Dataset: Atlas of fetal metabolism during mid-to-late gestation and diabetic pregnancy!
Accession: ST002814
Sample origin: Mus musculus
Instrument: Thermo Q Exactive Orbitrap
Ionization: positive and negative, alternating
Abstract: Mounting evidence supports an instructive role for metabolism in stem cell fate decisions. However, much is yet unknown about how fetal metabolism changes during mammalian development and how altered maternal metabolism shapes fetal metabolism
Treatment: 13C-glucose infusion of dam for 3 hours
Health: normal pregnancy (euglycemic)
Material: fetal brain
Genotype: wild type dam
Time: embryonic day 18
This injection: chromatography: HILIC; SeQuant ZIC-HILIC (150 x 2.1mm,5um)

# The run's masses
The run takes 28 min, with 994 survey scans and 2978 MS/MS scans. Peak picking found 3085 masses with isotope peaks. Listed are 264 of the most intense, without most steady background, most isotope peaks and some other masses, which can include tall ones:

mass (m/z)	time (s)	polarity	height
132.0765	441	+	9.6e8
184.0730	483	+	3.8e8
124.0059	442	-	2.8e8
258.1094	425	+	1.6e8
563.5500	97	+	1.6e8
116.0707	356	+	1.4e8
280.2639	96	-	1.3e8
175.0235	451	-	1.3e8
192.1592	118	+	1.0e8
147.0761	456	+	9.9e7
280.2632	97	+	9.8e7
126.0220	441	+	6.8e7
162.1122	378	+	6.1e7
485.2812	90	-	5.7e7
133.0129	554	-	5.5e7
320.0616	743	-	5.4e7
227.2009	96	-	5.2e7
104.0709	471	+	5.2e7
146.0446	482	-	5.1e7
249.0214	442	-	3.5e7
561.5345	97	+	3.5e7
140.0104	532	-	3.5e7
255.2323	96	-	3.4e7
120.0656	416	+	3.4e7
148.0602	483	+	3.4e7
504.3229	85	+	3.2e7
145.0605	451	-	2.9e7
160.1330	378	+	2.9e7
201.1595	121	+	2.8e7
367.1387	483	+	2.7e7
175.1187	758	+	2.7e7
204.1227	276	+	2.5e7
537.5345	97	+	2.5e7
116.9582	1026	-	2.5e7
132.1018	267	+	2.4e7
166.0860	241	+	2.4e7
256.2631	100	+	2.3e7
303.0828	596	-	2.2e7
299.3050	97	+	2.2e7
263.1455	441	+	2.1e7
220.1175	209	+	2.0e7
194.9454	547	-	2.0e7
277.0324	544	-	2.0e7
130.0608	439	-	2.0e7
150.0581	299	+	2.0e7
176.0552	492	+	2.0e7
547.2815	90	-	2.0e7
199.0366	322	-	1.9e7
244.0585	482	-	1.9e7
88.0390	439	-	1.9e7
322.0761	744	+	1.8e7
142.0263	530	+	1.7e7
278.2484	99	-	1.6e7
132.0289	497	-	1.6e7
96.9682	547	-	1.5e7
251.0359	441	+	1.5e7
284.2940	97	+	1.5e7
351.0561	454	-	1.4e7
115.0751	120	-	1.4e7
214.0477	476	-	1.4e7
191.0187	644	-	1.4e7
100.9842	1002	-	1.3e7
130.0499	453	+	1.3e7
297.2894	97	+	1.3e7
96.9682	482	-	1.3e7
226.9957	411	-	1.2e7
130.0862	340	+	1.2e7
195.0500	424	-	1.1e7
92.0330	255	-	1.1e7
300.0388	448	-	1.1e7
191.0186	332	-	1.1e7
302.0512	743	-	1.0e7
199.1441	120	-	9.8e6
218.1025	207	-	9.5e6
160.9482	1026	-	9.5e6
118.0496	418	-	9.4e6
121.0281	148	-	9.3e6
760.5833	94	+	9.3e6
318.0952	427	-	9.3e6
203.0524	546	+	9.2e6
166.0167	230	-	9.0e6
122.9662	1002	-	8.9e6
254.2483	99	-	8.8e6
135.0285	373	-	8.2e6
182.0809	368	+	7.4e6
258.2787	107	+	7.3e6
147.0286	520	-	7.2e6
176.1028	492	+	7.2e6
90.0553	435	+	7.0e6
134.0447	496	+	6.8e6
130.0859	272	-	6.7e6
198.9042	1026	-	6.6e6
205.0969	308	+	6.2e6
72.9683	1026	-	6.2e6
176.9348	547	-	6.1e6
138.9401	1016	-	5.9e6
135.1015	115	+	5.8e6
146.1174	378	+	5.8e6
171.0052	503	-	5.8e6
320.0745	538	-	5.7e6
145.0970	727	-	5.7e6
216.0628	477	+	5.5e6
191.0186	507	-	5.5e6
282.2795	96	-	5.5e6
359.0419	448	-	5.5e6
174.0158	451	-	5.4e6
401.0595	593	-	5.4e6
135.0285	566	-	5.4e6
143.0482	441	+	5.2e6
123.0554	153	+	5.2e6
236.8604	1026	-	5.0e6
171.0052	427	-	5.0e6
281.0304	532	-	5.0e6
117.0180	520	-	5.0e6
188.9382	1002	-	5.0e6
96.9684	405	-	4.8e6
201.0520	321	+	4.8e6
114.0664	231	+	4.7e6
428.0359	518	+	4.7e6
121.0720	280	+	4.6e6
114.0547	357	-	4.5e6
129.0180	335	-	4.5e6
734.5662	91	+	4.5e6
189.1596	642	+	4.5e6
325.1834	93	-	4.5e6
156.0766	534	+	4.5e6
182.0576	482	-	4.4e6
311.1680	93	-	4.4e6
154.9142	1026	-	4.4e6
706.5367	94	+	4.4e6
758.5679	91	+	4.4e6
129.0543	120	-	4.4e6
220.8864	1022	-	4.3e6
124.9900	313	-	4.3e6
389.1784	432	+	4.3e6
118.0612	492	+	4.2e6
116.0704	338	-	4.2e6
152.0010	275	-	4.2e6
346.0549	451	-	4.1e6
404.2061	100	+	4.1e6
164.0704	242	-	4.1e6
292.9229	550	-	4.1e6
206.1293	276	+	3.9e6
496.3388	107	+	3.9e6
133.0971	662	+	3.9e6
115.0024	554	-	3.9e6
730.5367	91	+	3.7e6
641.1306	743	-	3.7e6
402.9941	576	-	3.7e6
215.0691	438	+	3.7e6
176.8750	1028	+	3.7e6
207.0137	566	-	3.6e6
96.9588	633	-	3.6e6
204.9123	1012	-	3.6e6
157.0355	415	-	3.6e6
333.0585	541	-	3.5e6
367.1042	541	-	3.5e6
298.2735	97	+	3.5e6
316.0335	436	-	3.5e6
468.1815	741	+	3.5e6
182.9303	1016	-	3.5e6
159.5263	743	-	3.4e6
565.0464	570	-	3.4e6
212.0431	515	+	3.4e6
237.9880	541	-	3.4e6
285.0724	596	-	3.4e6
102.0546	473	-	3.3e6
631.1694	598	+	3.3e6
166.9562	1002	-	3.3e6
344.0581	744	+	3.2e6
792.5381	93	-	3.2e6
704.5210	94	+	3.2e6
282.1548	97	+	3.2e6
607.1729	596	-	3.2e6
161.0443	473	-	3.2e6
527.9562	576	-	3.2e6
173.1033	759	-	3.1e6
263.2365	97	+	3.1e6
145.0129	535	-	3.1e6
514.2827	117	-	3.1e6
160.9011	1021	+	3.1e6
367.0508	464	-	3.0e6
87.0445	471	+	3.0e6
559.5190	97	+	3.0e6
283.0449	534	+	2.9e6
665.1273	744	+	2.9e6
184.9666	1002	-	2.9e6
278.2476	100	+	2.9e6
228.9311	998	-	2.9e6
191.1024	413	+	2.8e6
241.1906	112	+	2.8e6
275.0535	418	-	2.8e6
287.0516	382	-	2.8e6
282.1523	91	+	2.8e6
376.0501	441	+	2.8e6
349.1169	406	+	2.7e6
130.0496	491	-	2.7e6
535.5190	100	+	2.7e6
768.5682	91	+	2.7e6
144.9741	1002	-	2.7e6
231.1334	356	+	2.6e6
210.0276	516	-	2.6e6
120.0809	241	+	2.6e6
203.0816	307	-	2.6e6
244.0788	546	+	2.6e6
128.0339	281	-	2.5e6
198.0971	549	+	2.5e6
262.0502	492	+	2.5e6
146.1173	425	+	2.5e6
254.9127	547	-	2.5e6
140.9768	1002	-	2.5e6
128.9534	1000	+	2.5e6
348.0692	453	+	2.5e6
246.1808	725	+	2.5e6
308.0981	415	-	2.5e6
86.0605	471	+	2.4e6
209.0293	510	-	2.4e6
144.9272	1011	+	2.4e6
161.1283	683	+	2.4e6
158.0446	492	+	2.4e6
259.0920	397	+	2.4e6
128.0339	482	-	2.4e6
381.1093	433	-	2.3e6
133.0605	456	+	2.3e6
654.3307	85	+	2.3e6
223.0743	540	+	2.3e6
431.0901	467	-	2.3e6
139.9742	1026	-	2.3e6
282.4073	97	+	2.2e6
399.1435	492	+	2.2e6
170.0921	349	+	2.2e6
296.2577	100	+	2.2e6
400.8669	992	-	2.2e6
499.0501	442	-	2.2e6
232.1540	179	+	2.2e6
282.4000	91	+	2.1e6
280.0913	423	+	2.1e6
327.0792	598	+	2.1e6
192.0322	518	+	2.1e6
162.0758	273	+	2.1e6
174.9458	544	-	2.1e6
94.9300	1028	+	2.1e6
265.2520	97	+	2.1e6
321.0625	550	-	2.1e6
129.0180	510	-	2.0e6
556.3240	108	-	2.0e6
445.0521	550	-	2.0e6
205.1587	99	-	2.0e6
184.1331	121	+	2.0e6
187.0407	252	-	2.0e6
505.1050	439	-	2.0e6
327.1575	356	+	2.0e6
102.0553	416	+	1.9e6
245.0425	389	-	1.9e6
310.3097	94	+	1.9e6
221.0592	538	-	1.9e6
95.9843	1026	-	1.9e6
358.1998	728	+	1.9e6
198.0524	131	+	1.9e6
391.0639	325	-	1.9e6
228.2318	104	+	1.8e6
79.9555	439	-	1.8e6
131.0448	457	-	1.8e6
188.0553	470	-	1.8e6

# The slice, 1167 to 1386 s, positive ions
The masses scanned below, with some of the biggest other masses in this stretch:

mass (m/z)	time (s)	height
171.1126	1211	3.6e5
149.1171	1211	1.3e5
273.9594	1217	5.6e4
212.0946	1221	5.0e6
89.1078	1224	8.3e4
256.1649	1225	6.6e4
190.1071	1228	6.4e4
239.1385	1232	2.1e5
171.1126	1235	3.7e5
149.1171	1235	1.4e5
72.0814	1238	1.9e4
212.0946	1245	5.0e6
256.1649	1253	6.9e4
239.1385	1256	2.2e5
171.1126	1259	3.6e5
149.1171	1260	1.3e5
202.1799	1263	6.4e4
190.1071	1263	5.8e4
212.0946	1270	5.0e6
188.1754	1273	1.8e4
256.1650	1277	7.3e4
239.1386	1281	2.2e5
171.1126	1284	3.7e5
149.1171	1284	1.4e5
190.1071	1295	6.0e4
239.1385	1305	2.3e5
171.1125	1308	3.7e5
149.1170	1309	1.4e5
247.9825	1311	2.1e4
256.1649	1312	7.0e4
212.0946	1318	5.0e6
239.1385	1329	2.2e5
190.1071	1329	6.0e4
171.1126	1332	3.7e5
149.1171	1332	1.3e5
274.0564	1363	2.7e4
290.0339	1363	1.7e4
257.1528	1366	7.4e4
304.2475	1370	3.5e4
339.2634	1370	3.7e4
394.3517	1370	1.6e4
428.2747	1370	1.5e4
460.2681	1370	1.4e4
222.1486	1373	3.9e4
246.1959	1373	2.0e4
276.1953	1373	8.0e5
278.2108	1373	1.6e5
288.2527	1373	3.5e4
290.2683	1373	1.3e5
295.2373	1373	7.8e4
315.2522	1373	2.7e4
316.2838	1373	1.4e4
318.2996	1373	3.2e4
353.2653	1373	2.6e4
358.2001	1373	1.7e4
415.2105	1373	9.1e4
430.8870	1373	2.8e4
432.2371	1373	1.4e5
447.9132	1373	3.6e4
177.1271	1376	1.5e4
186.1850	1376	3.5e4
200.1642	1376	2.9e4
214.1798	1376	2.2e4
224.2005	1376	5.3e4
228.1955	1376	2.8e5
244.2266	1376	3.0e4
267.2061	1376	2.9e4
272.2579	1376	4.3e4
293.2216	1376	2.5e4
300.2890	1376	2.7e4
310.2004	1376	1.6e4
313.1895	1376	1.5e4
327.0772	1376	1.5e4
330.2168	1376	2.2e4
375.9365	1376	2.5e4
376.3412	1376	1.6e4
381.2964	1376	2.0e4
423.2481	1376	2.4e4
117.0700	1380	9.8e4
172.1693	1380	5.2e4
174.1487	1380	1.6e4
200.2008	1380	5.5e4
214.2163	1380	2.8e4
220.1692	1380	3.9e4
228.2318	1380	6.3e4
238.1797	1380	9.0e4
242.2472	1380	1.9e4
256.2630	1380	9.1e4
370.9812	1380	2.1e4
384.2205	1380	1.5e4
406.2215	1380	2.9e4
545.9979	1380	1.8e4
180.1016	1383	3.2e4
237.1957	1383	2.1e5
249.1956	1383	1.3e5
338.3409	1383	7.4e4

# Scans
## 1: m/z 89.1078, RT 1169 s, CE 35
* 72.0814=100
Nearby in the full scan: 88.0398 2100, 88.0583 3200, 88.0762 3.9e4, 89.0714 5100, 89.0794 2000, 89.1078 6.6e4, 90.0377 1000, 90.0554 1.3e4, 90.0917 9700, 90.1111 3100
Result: [M+H]+ of C4H12N2, probably Putrescine, NCCCCN. Class: Organonitrogen compounds.
Peak formulas, by exact mass: 72.0814 C4H10N+ (loss of NH3)
Ranked candidates for C4H12N2 [M+H]+: Putrescine, NCCCCN, p=0.90 | none of these, p=0.10

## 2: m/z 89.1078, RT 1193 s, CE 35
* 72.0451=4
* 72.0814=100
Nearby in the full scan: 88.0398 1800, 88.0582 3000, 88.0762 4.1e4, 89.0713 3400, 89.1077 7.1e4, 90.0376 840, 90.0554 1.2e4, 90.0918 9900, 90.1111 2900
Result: Composition C4H13N2+; not identified further. Class: Organonitrogen compounds.
Peak formulas, by exact mass: 72.0814 C4H10N+ (loss of NH3)
Ranked candidates for C4H12N2 [M+H]+: Putrescine, NCCCCN, p=0.11 | 1,1-Dimethylethylenediamine, CN(C)CCN, p=0.04 | none of these, p=0.85

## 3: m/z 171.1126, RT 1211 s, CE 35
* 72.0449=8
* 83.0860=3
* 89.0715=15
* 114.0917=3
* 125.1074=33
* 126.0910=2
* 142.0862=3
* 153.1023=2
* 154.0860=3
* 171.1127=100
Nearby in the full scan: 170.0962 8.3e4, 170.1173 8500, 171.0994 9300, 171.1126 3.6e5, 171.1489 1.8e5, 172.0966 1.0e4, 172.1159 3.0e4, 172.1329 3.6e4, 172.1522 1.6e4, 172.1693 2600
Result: Composition C8H15N2O2+; not identified further.
Peak formulas, by exact mass: 171.1127 precursor | 154.0860 C8H12NO2+ (loss of NH3) | 153.1023 C8H13N2O+ (loss of H2O) | 142.0862 C7H12NO2+ (loss of CH3N) | 126.0910 C7H12NO+ (loss of CH3NO) | 125.1074 C7H13N2+ (loss of CH2O2) | 114.0917 C6H12NO+ (loss of C2H3NO) | 89.0715 C3H9N2O+ (loss of C5H6O) | 83.0860 C6H11+ (loss of C2H4N2O2) | 72.0449 C3H6NO+ (loss of C5H9NO)
Ranked candidates for C8H14N2O2 [M+H]+: 1,5-diazecane-2,6-dione, O=C1CCCCNC(=O)CCN1, p=0.10 | none of these, p=0.90

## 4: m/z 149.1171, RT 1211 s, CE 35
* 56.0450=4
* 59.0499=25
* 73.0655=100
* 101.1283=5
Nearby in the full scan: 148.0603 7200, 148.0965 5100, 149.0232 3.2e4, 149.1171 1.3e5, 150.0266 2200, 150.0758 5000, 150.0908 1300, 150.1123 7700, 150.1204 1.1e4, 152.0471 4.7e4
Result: Composition C7H17O3+; not identified further. Class: Organooxygen compounds.
Peak formulas, by exact mass: 73.0655 C4H9O+ (loss of C3H8O2) | 59.0499 C3H7O+ (loss of C4H10O2)
Ranked candidates for C7H16O3 [M+H]+: 1-(1-methoxypropan-2-yloxy)propan-2-ol, COCC(C)OCC(C)O, p=0.11 | none of these, p=0.89

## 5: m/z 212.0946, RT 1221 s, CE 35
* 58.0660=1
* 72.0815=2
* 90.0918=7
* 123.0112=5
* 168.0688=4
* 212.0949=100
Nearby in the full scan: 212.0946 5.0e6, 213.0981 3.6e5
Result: Composition C7H18NO4S+; not identified further. Class: Organic sulfonic acids and derivatives.
Peak formulas, by exact mass: 212.0949 precursor | 168.0688 C5H14NO3S+ (loss of C2H4O) | 123.0112 C3H7O3S+ (loss of C4H11NO) | 90.0918 C4H12NO+ | 72.0815 C4H10N+ | 58.0660 C3H8N+

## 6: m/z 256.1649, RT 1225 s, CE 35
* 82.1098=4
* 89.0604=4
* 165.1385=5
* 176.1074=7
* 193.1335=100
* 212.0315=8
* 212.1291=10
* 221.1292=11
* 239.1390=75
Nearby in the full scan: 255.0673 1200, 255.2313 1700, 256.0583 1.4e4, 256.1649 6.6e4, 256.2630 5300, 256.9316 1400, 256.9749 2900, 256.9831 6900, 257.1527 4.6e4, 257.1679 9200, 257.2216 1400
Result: Likely formula C12H18N2O3 ([M+NH4]+, ion C12H22N3O3+).
Peak formulas, by exact mass: 239.1390 C12H19N2O3+ (loss of NH3) | 221.1292 C12H17N2O2+ (loss of H2O + NH3) | 212.1291 C11H18NO3+ (loss of CH4N2) | 193.1335 C11H17N2O+ (loss of CH5NO2) | 176.1074 C11H14NO+ | 165.1385 C10H17N2+ (loss of C2H5NO3)

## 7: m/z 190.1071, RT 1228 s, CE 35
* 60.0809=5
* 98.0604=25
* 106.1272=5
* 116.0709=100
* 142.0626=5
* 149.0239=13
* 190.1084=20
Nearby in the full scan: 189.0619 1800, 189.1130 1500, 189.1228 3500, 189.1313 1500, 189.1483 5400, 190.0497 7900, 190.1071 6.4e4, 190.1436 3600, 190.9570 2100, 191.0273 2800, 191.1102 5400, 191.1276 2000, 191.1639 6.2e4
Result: Composition C8H16NO4+; not identified further. Class: Carboxylic acids and derivatives.
Peak formulas, by exact mass: 190.1084 precursor | 116.0709 C5H10NO2+ (loss of C3H6O2) | 98.0604 C5H8NO+ (loss of C3H8O3) | 60.0809 C3H10N+

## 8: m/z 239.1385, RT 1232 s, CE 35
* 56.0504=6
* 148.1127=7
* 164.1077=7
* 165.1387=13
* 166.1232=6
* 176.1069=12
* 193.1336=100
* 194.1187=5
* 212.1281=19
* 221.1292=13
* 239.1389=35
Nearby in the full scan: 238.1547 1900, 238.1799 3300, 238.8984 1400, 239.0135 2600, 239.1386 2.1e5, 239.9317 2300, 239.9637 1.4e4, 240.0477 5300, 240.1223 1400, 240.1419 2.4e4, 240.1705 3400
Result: Composition C12H19N2O3+; not identified further. Class: Carboxylic acids and derivatives.
Peak formulas, by exact mass: 239.1389 precursor | 221.1292 C12H17N2O2+ (loss of H2O) | 212.1281 C11H18NO3+ (loss of HCN) | 194.1187 C11H16NO2+ (loss of CH3NO) | 193.1336 C11H17N2O+ (loss of CH2O2) | 176.1069 C11H14NO+ (loss of CH5NO2) | 166.1232 C10H16NO+ (loss of C2H3NO2) | 165.1387 C10H17N2+ (loss of C2H2O3) | 164.1077 C10H14NO+ (loss of C2H5NO2) | 148.1127 C10H14N+ (loss of C2H5NO3) | 56.0504 C3H6N+
Ranked candidates for C12H18N2O3 [M+H]+: O=C(O)C1C2CNCC(C2)C2CCCC(=O)N21, p=0.04 | 2-amino-6-(2-formyl-5-methylpyrrol-1-yl)hexanoic acid, Cc1ccc(C=O)n1CCCCC(N)C(=O)O (in silico), p=0.04 | O=C(O)C1CC2(CN1)CC1(CCCC1)NC2=O, p=0.03 | none of these, p=0.89

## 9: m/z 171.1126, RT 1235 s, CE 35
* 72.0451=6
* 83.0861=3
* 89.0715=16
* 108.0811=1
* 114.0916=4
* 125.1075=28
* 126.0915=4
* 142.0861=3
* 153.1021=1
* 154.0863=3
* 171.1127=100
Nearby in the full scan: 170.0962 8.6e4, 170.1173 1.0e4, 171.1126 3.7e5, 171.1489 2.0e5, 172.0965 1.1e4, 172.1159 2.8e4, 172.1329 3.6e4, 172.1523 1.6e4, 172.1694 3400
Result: Composition C8H15N2O2+; not identified further.
Peak formulas, by exact mass: 171.1127 precursor | 154.0863 C8H12NO2+ (loss of NH3) | 153.1021 C8H13N2O+ (loss of H2O) | 142.0861 C7H12NO2+ (loss of CH3N) | 126.0915 C7H12NO+ (loss of CH3NO) | 125.1075 C7H13N2+ (loss of CH2O2) | 114.0916 C6H12NO+ (loss of C2H3NO) | 108.0811 C7H10N+ (loss of CH5NO2) | 89.0715 C3H9N2O+ (loss of C5H6O) | 83.0861 C6H11+ (loss of C2H4N2O2) | 72.0451 C3H6NO+ (loss of C5H9NO)
Ranked candidates for C8H14N2O2 [M+H]+: 1,5-diazecane-2,6-dione, O=C1CCCCNC(=O)CCN1, p=0.10 | none of these, p=0.90

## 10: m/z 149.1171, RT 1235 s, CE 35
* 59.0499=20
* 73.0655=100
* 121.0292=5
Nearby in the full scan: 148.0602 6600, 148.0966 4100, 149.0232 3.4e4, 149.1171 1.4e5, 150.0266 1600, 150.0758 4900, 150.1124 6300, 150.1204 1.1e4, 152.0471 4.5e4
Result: Likely formula C7H16O3 ([M+H]+, ion C7H17O3+). Class: Organooxygen compounds.
Peak formulas, by exact mass: 73.0655 C4H9O+ (loss of C3H8O2) | 59.0499 C3H7O+ (loss of C4H10O2)
Ranked candidates for C7H16O3 [M+H]+: 1-(1-methoxypropan-2-yloxy)propan-2-ol, COCC(C)OCC(C)O, p=0.21 | 2-(2-methoxypropoxy)propan-1-ol, COC(C)COC(C)CO, p=0.03 | none of these, p=0.76

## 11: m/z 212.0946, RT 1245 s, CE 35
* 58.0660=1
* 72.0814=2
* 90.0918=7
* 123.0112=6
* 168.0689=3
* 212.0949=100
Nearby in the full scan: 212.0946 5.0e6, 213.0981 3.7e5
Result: Composition C7H18NO4S+; not identified further. Class: Organic sulfonic acids and derivatives.
Peak formulas, by exact mass: 212.0949 precursor | 168.0689 C5H14NO3S+ (loss of C2H4O) | 123.0112 C3H7O3S+ (loss of C4H11NO) | 90.0918 C4H12NO+ | 72.0814 C4H10N+ | 58.0660 C3H8N+

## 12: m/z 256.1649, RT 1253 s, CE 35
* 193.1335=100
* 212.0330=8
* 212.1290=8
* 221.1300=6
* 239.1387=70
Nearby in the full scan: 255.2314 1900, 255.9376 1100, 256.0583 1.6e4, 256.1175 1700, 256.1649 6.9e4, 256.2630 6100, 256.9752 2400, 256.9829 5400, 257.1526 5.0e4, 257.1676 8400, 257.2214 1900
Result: Likely formula C12H18N2O3 ([M+NH4]+, ion C12H22N3O3+).
Peak formulas, by exact mass: 239.1387 C12H19N2O3+ (loss of NH3) | 212.1290 C11H18NO3+ (loss of CH4N2) | 193.1335 C11H17N2O+ (loss of CH5NO2)

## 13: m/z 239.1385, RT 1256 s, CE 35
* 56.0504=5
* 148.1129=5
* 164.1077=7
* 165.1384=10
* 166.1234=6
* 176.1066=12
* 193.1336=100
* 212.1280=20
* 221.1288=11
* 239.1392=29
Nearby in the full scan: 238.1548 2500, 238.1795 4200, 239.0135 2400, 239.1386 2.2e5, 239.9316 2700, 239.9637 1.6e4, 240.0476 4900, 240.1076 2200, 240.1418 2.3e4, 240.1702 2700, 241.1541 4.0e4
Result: Composition C12H19N2O3+; not identified further. Class: Carboxylic acids and derivatives.
Peak formulas, by exact mass: 239.1392 precursor | 221.1288 C12H17N2O2+ (loss of H2O) | 212.1280 C11H18NO3+ (loss of HCN) | 193.1336 C11H17N2O+ (loss of CH2O2) | 176.1066 C11H14NO+ (loss of CH5NO2) | 166.1234 C10H16NO+ (loss of C2H3NO2) | 165.1384 C10H17N2+ (loss of C2H2O3) | 164.1077 C10H14NO+ (loss of C2H5NO2) | 148.1129 C10H14N+ (loss of C2H5NO3) | 56.0504 C3H6N+

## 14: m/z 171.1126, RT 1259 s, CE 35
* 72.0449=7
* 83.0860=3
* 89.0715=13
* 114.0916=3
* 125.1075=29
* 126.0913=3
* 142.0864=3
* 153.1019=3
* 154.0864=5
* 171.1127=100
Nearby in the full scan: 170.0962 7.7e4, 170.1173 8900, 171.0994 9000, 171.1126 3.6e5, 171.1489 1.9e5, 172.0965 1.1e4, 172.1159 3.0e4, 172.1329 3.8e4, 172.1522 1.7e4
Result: Composition C8H15N2O2+; not identified further.
Peak formulas, by exact mass: 171.1127 precursor | 154.0864 C8H12NO2+ (loss of NH3) | 153.1019 C8H13N2O+ (loss of H2O) | 142.0864 C7H12NO2+ (loss of CH3N) | 126.0913 C7H12NO+ (loss of CH3NO) | 125.1075 C7H13N2+ (loss of CH2O2) | 114.0916 C6H12NO+ (loss of C2H3NO) | 89.0715 C3H9N2O+ (loss of C5H6O) | 83.0860 C6H11+ (loss of C2H4N2O2) | 72.0449 C3H6NO+ (loss of C5H9NO)
Ranked candidates for C8H14N2O2 [M+H]+: 1,5-diazecane-2,6-dione, O=C1CCCCNC(=O)CCN1, p=0.10 | none of these, p=0.90

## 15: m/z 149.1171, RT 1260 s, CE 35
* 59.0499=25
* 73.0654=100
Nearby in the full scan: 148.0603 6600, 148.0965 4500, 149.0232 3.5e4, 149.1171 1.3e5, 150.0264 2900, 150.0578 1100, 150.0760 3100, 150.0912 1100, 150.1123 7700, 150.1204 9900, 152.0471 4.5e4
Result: Likely formula C7H16O3 ([M+H]+, ion C7H17O3+). Class: Organooxygen compounds.
Peak formulas, by exact mass: 73.0654 C4H9O+ (loss of C3H8O2) | 59.0499 C3H7O+ (loss of C4H10O2)
Ranked candidates for C7H16O3 [M+H]+: 1-(1-methoxypropan-2-yloxy)propan-2-ol, COCC(C)OCC(C)O, p=0.21 | 2-(2-methoxypropoxy)propan-1-ol, COC(C)COC(C)CO, p=0.03 | none of these, p=0.76

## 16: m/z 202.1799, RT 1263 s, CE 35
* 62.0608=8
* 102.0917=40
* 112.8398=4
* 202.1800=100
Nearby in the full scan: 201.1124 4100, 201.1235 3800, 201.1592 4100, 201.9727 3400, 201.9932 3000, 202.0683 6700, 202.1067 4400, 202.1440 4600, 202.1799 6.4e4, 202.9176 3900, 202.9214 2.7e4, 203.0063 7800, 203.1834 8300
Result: Composition C11H24NO2+; not identified further.
Peak formulas, by exact mass: 202.1800 precursor | 102.0917 C5H12NO+ | 62.0608 C2H8NO+
Ranked candidates for C11H23NO2 [M+H]+: 4-Hydroxy-1-(2-hydroxyethyl)-2,2,6,6-tetramethylpiperidine, CC1(C)CC(O)CC(C)(C)N1CCO, p=0.25 | none of these, p=0.75

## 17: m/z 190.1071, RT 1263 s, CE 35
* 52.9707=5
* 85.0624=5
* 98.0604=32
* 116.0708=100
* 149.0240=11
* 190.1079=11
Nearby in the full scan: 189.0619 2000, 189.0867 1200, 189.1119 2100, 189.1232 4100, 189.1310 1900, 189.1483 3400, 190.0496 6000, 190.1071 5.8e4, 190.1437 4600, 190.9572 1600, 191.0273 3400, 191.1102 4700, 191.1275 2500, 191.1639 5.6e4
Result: Composition C8H16NO4+; not identified further. Class: Carboxylic acids and derivatives.
Peak formulas, by exact mass: 190.1079 precursor | 116.0708 C5H10NO2+ (loss of C3H6O2) | 98.0604 C5H8NO+ (loss of C3H8O3)

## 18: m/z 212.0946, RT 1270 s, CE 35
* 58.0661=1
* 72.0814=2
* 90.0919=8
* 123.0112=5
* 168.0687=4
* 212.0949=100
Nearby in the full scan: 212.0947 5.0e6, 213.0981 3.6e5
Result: Composition C7H18NO4S+; not identified further. Class: Organic sulfonic acids and derivatives.
Peak formulas, by exact mass: 212.0949 precursor | 168.0687 C5H14NO3S+ (loss of C2H4O) | 123.0112 C3H7O3S+ (loss of C4H11NO) | 90.0919 C4H12NO+ | 72.0814 C4H10N+ | 58.0661 C3H8N+

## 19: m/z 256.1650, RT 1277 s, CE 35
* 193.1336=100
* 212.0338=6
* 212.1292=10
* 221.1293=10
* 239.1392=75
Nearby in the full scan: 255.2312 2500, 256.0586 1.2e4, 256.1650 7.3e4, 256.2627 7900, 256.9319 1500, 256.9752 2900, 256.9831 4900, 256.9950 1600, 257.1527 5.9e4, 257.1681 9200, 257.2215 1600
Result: Likely formula C12H18N2O3 ([M+NH4]+, ion C12H22N3O3+).
Peak formulas, by exact mass: 239.1392 C12H19N2O3+ (loss of NH3) | 221.1293 C12H17N2O2+ (loss of H2O + NH3) | 212.1292 C11H18NO3+ (loss of CH4N2) | 193.1336 C11H17N2O+ (loss of CH5NO2)

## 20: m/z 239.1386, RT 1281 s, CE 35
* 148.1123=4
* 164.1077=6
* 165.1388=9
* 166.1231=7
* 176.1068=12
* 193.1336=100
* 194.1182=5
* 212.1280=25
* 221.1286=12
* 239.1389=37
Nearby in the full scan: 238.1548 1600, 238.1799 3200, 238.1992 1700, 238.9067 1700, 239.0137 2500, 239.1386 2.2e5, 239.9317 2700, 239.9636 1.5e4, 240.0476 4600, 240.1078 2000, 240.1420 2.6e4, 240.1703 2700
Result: Composition C12H19N2O3+; not identified further. Class: Carboxylic acids and derivatives.
Peak formulas, by exact mass: 239.1389 precursor | 221.1286 C12H17N2O2+ (loss of H2O) | 212.1280 C11H18NO3+ (loss of HCN) | 194.1182 C11H16NO2+ (loss of CH3NO) | 193.1336 C11H17N2O+ (loss of CH2O2) | 176.1068 C11H14NO+ (loss of CH5NO2) | 166.1231 C10H16NO+ (loss of C2H3NO2) | 165.1388 C10H17N2+ (loss of C2H2O3) | 164.1077 C10H14NO+ (loss of C2H5NO2) | 148.1123 C10H14N+ (loss of C2H5NO3)

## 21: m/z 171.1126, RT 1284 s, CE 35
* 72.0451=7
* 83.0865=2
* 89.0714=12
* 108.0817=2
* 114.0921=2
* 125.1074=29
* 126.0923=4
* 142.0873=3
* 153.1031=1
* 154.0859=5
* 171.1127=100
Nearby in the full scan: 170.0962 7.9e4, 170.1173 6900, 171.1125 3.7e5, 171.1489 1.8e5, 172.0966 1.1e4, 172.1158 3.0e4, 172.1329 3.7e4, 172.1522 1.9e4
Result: Composition C8H15N2O2+; not identified further.
Peak formulas, by exact mass: 171.1127 precursor | 154.0859 C8H12NO2+ (loss of NH3) | 153.1031 C8H13N2O+ (loss of H2O) | 142.0873 C7H12NO2+ (loss of CH3N) | 126.0923 C7H12NO+ (loss of CH3NO) | 125.1074 C7H13N2+ (loss of CH2O2) | 114.0921 C6H12NO+ (loss of C2H3NO) | 108.0817 C7H10N+ (loss of CH5NO2) | 89.0714 C3H9N2O+ (loss of C5H6O) | 83.0865 C6H11+ (loss of C2H4N2O2) | 72.0451 C3H6NO+ (loss of C5H9NO)
Ranked candidates for C8H14N2O2 [M+H]+: 1,5-diazecane-2,6-dione, O=C1CCCCNC(=O)CCN1, p=0.10 | none of these, p=0.90

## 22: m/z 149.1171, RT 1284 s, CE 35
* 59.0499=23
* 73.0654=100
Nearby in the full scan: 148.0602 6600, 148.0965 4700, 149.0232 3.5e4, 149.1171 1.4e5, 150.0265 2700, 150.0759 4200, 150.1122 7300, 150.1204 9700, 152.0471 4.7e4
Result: Likely formula C7H16O3 ([M+H]+, ion C7H17O3+). Class: Organooxygen compounds.
Peak formulas, by exact mass: 73.0654 C4H9O+ (loss of C3H8O2) | 59.0499 C3H7O+ (loss of C4H10O2)
Ranked candidates for C7H16O3 [M+H]+: 1-(1-methoxypropan-2-yloxy)propan-2-ol, COCC(C)OCC(C)O, p=0.21 | 2-(2-methoxypropoxy)propan-1-ol, COC(C)COC(C)CO, p=0.03 | none of these, p=0.76

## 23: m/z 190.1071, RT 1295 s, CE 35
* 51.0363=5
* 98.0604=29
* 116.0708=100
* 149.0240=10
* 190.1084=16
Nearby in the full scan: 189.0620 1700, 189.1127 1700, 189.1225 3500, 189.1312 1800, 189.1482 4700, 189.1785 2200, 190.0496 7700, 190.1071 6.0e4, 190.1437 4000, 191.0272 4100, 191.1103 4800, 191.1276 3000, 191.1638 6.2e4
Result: Composition C8H16NO4+; not identified further. Class: Carboxylic acids and derivatives.
Peak formulas, by exact mass: 190.1084 precursor | 116.0708 C5H10NO2+ (loss of C3H6O2) | 98.0604 C5H8NO+ (loss of C3H8O3)

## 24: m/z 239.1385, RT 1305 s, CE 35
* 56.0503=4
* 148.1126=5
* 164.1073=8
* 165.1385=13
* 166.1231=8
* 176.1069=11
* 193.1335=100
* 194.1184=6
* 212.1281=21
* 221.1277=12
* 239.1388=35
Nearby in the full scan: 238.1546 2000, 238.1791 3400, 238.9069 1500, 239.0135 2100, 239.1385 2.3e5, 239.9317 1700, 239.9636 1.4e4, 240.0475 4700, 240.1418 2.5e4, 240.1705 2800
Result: Composition C12H19N2O3+; not identified further. Class: Carboxylic acids and derivatives.
Peak formulas, by exact mass: 239.1388 precursor | 221.1277 C12H17N2O2+ (loss of H2O) | 212.1281 C11H18NO3+ (loss of HCN) | 194.1184 C11H16NO2+ (loss of CH3NO) | 193.1335 C11H17N2O+ (loss of CH2O2) | 176.1069 C11H14NO+ (loss of CH5NO2) | 166.1231 C10H16NO+ (loss of C2H3NO2) | 165.1385 C10H17N2+ (loss of C2H2O3) | 164.1073 C10H14NO+ (loss of C2H5NO2) | 148.1126 C10H14N+ (loss of C2H5NO3) | 56.0503 C3H6N+
Ranked candidates for C12H18N2O3 [M+H]+: O=C(O)C1C2CNCC(C2)C2CCCC(=O)N21, p=0.04 | 2-amino-6-(2-formyl-5-methylpyrrol-1-yl)hexanoic acid, Cc1ccc(C=O)n1CCCCC(N)C(=O)O (in silico), p=0.04 | O=C(O)C1CC2(CN1)CC1(CCCC1)NC2=O, p=0.03 | none of these, p=0.89

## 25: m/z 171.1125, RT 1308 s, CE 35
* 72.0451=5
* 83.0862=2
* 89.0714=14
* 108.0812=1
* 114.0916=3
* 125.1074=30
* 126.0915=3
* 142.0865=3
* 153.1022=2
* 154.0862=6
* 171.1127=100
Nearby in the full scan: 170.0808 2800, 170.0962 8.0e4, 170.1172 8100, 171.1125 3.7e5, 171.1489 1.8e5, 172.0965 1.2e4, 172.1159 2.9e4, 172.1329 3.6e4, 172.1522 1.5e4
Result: Composition C8H15N2O2+; not identified further.
Peak formulas, by exact mass: 171.1127 precursor | 154.0862 C8H12NO2+ (loss of NH3) | 153.1022 C8H13N2O+ (loss of H2O) | 142.0865 C7H12NO2+ (loss of CH3N) | 126.0915 C7H12NO+ (loss of CH3NO) | 125.1074 C7H13N2+ (loss of CH2O2) | 114.0916 C6H12NO+ (loss of C2H3NO) | 108.0812 C7H10N+ (loss of CH5NO2) | 89.0714 C3H9N2O+ (loss of C5H6O) | 83.0862 C6H11+ (loss of C2H4N2O2) | 72.0451 C3H6NO+ (loss of C5H9NO)
Ranked candidates for C8H14N2O2 [M+H]+: 1,5-diazecane-2,6-dione, O=C1CCCCNC(=O)CCN1, p=0.10 | none of these, p=0.90

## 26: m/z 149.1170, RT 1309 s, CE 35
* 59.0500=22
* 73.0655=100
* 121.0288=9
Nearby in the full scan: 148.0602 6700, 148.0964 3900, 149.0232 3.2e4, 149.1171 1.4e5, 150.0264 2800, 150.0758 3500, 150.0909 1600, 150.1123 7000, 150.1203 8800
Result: Likely formula C7H16O3 ([M+H]+, ion C7H17O3+). Class: Organooxygen compounds.
Peak formulas, by exact mass: 73.0655 C4H9O+ (loss of C3H8O2) | 59.0500 C3H7O+ (loss of C4H10O2)
Ranked candidates for C7H16O3 [M+H]+: 1-(1-methoxypropan-2-yloxy)propan-2-ol, COCC(C)OCC(C)O, p=0.21 | 2-(2-methoxypropoxy)propan-1-ol, COC(C)COC(C)CO, p=0.03 | none of these, p=0.76

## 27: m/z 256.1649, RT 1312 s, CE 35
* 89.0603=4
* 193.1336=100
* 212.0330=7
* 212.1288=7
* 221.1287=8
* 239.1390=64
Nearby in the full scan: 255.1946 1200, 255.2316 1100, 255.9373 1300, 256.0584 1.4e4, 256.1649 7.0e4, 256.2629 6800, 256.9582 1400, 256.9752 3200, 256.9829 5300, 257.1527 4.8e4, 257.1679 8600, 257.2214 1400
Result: Likely formula C12H18N2O3 ([M+NH4]+, ion C12H22N3O3+).
Peak formulas, by exact mass: 239.1390 C12H19N2O3+ (loss of NH3) | 221.1287 C12H17N2O2+ (loss of H2O + NH3) | 212.1288 C11H18NO3+ (loss of CH4N2) | 193.1336 C11H17N2O+ (loss of CH5NO2)

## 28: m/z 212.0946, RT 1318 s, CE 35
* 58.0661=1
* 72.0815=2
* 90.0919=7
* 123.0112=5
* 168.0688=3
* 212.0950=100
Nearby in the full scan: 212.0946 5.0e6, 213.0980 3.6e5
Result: Composition C7H18NO4S+; not identified further. Class: Organic sulfonic acids and derivatives.
Peak formulas, by exact mass: 212.0950 precursor | 168.0688 C5H14NO3S+ (loss of C2H4O) | 123.0112 C3H7O3S+ (loss of C4H11NO) | 90.0919 C4H12NO+ | 72.0815 C4H10N+ | 58.0661 C3H8N+

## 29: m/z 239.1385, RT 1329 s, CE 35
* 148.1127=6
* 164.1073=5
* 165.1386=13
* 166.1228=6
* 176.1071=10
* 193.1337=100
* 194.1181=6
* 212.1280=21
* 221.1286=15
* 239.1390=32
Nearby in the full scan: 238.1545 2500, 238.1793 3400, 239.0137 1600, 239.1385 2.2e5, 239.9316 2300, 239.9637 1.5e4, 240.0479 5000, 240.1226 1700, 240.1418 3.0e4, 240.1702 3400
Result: Composition C12H19N2O3+; not identified further. Class: Carboxylic acids and derivatives.
Peak formulas, by exact mass: 239.1390 precursor | 221.1286 C12H17N2O2+ (loss of H2O) | 212.1280 C11H18NO3+ (loss of HCN) | 194.1181 C11H16NO2+ (loss of CH3NO) | 193.1337 C11H17N2O+ (loss of CH2O2) | 176.1071 C11H14NO+ (loss of CH5NO2) | 166.1228 C10H16NO+ (loss of C2H3NO2) | 165.1386 C10H17N2+ (loss of C2H2O3) | 164.1073 C10H14NO+ (loss of C2H5NO2) | 148.1127 C10H14N+ (loss of C2H5NO3)
Ranked candidates for C12H18N2O3 [M+H]+: O=C(O)C1C2CNCC(C2)C2CCCC(=O)N21, p=0.04 | 2-amino-6-(2-formyl-5-methylpyrrol-1-yl)hexanoic acid, Cc1ccc(C=O)n1CCCCC(N)C(=O)O (in silico), p=0.04 | O=C(O)C1CC2(CN1)CC1(CCCC1)NC2=O, p=0.03 | none of these, p=0.89

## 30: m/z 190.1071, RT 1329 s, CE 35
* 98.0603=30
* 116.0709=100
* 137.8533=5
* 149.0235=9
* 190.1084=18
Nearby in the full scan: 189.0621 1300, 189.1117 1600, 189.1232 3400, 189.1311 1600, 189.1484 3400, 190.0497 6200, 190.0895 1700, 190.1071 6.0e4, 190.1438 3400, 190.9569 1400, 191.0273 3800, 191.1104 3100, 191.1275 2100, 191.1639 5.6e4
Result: Composition C8H16NO4+; not identified further. Class: Carboxylic acids and derivatives.
Peak formulas, by exact mass: 190.1084 precursor | 116.0709 C5H10NO2+ (loss of C3H6O2) | 98.0603 C5H8NO+ (loss of C3H8O3)

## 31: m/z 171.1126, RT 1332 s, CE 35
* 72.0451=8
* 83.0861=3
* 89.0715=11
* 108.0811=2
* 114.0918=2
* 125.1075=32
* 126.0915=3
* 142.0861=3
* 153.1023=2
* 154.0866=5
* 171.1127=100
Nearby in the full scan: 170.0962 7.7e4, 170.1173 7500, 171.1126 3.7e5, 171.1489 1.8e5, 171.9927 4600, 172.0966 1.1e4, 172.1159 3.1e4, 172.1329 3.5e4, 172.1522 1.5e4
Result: Composition C8H15N2O2+; not identified further.
Peak formulas, by exact mass: 171.1127 precursor | 154.0866 C8H12NO2+ (loss of NH3) | 153.1023 C8H13N2O+ (loss of H2O) | 142.0861 C7H12NO2+ (loss of CH3N) | 126.0915 C7H12NO+ (loss of CH3NO) | 125.1075 C7H13N2+ (loss of CH2O2) | 114.0918 C6H12NO+ (loss of C2H3NO) | 108.0811 C7H10N+ (loss of CH5NO2) | 89.0715 C3H9N2O+ (loss of C5H6O) | 83.0861 C6H11+ (loss of C2H4N2O2) | 72.0451 C3H6NO+ (loss of C5H9NO)
Ranked candidates for C8H14N2O2 [M+H]+: 1,5-diazecane-2,6-dione, O=C1CCCCNC(=O)CCN1, p=0.10 | none of these, p=0.90

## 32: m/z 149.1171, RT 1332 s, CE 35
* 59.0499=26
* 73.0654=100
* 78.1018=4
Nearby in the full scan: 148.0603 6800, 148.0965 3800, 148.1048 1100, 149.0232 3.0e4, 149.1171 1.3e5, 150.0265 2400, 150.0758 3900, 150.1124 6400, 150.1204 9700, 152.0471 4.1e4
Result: Composition C7H17O3+; not identified further. Class: Organooxygen compounds.
Peak formulas, by exact mass: 73.0654 C4H9O+ (loss of C3H8O2) | 59.0499 C3H7O+ (loss of C4H10O2)

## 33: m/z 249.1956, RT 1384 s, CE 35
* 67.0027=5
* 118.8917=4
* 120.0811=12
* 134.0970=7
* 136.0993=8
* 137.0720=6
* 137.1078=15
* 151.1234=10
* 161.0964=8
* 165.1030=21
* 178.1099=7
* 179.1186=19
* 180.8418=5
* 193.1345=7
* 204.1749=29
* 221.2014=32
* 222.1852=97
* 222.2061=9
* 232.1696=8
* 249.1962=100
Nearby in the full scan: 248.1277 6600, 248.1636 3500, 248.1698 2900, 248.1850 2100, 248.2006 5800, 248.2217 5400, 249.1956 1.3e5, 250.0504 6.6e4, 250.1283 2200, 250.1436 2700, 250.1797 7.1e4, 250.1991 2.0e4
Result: Composition C15H25N2O+; not identified further.
Peak formulas, by exact mass: 249.1962 precursor | 232.1696 C15H22NO+ (loss of NH3) | 222.1852 C14H24NO+ (loss of HCN) | 221.2014 C14H25N2+ (loss of CO) | 204.1749 C14H22N+ (loss of CH3NO) | 193.1345 C11H17N2O+ (loss of C4H8) | 179.1186 C10H15N2O+ (loss of C5H10) | 165.1030 C9H13N2O+ (loss of C6H12) | 161.0964 C11H13O+ (loss of C4H12N2) | 151.1234 C9H15N2+ (loss of C6H10O) | 137.1078 C8H13N2+ | 137.0720 C7H9N2O+ | 134.0970 C9H12N+ | 120.0811 C8H10N+

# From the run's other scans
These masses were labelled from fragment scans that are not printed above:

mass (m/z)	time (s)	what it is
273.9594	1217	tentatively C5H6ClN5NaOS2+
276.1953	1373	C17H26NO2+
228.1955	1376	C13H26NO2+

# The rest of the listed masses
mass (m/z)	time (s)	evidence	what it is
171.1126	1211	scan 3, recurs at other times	C8H15N2O2+ (perhaps background, or a peak's tail)
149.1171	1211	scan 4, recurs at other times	C7H17O3+ (perhaps background, or a peak's tail)
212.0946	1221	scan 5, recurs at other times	C7H18NO4S+ (perhaps background, or a peak's tail)
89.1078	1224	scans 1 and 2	likely Putrescine, C4H12N2 [M+H]+
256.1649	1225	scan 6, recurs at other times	probably C12H18N2O3 [M+NH4]+ (perhaps background, or a peak's tail)
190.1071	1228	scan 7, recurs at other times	C8H16NO4+ (perhaps background, or a peak's tail)
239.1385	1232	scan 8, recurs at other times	C12H19N2O3+ (perhaps background, or a peak's tail)
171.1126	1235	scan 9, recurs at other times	C8H15N2O2+ (perhaps background, or a peak's tail)
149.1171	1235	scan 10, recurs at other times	probably C7H16O3 [M+H]+ (perhaps background, or a peak's tail)
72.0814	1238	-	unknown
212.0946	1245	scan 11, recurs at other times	C7H18NO4S+ (perhaps background, or a peak's tail)
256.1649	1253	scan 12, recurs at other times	probably C12H18N2O3 [M+NH4]+ (perhaps background, or a peak's tail)
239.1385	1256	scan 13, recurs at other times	C12H19N2O3+ (perhaps background, or a peak's tail)
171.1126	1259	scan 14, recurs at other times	C8H15N2O2+ (perhaps background, or a peak's tail)
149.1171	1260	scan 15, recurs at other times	probably C7H16O3 [M+H]+ (perhaps background, or a peak's tail)
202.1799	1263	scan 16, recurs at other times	C11H24NO2+ (perhaps background, or a peak's tail)
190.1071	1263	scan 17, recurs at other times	C8H16NO4+ (perhaps background, or a peak's tail)
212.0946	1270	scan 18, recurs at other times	C7H18NO4S+ (perhaps background, or a peak's tail)
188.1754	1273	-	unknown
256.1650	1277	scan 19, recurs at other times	probably C12H18N2O3 [M+NH4]+ (perhaps background, or a peak's tail)
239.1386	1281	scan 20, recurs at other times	C12H19N2O3+ (perhaps background, or a peak's tail)
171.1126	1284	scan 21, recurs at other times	C8H15N2O2+ (perhaps background, or a peak's tail)
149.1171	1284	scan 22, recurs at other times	probably C7H16O3 [M+H]+ (perhaps background, or a peak's tail)
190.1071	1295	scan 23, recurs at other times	C8H16NO4+ (perhaps background, or a peak's tail)
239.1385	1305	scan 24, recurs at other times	C12H19N2O3+ (perhaps background, or a peak's tail)
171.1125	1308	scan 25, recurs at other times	C8H15N2O2+ (perhaps background, or a peak's tail)
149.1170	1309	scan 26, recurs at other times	probably C7H16O3 [M+H]+ (perhaps background, or a peak's tail)
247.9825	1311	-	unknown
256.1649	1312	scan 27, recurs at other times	probably C12H18N2O3 [M+NH4]+ (perhaps background, or a peak's tail)
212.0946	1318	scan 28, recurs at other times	C7H18NO4S+ (perhaps background, or a peak's tail)
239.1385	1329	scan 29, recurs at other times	C12H19N2O3+ (perhaps background, or a peak's tail)
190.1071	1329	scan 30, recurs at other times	C8H16NO4+ (perhaps background, or a peak's tail)
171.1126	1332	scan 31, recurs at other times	C8H15N2O2+ (perhaps background, or a peak's tail)
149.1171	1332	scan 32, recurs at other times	C7H17O3+ (perhaps background, or a peak's tail)
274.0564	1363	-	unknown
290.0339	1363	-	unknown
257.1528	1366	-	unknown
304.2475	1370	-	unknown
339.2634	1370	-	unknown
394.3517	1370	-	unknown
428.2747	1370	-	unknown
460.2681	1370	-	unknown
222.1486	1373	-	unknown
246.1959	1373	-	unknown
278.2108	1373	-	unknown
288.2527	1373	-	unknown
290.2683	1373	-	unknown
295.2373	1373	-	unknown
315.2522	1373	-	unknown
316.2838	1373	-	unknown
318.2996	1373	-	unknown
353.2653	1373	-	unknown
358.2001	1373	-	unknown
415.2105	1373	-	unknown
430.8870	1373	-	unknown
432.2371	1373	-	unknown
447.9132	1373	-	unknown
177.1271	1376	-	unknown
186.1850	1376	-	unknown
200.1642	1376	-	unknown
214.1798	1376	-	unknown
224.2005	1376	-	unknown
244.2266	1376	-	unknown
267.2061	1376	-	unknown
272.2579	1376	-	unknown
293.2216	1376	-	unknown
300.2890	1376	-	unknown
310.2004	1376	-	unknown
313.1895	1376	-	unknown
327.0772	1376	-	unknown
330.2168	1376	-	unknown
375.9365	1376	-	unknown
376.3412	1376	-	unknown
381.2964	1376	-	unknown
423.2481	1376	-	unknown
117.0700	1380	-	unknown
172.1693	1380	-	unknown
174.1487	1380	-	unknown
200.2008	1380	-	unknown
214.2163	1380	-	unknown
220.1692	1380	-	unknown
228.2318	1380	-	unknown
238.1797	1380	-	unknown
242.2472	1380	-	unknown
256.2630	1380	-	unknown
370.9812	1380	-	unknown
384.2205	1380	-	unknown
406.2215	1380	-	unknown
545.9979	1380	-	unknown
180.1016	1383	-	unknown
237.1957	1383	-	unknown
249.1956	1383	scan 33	C15H25N2O+
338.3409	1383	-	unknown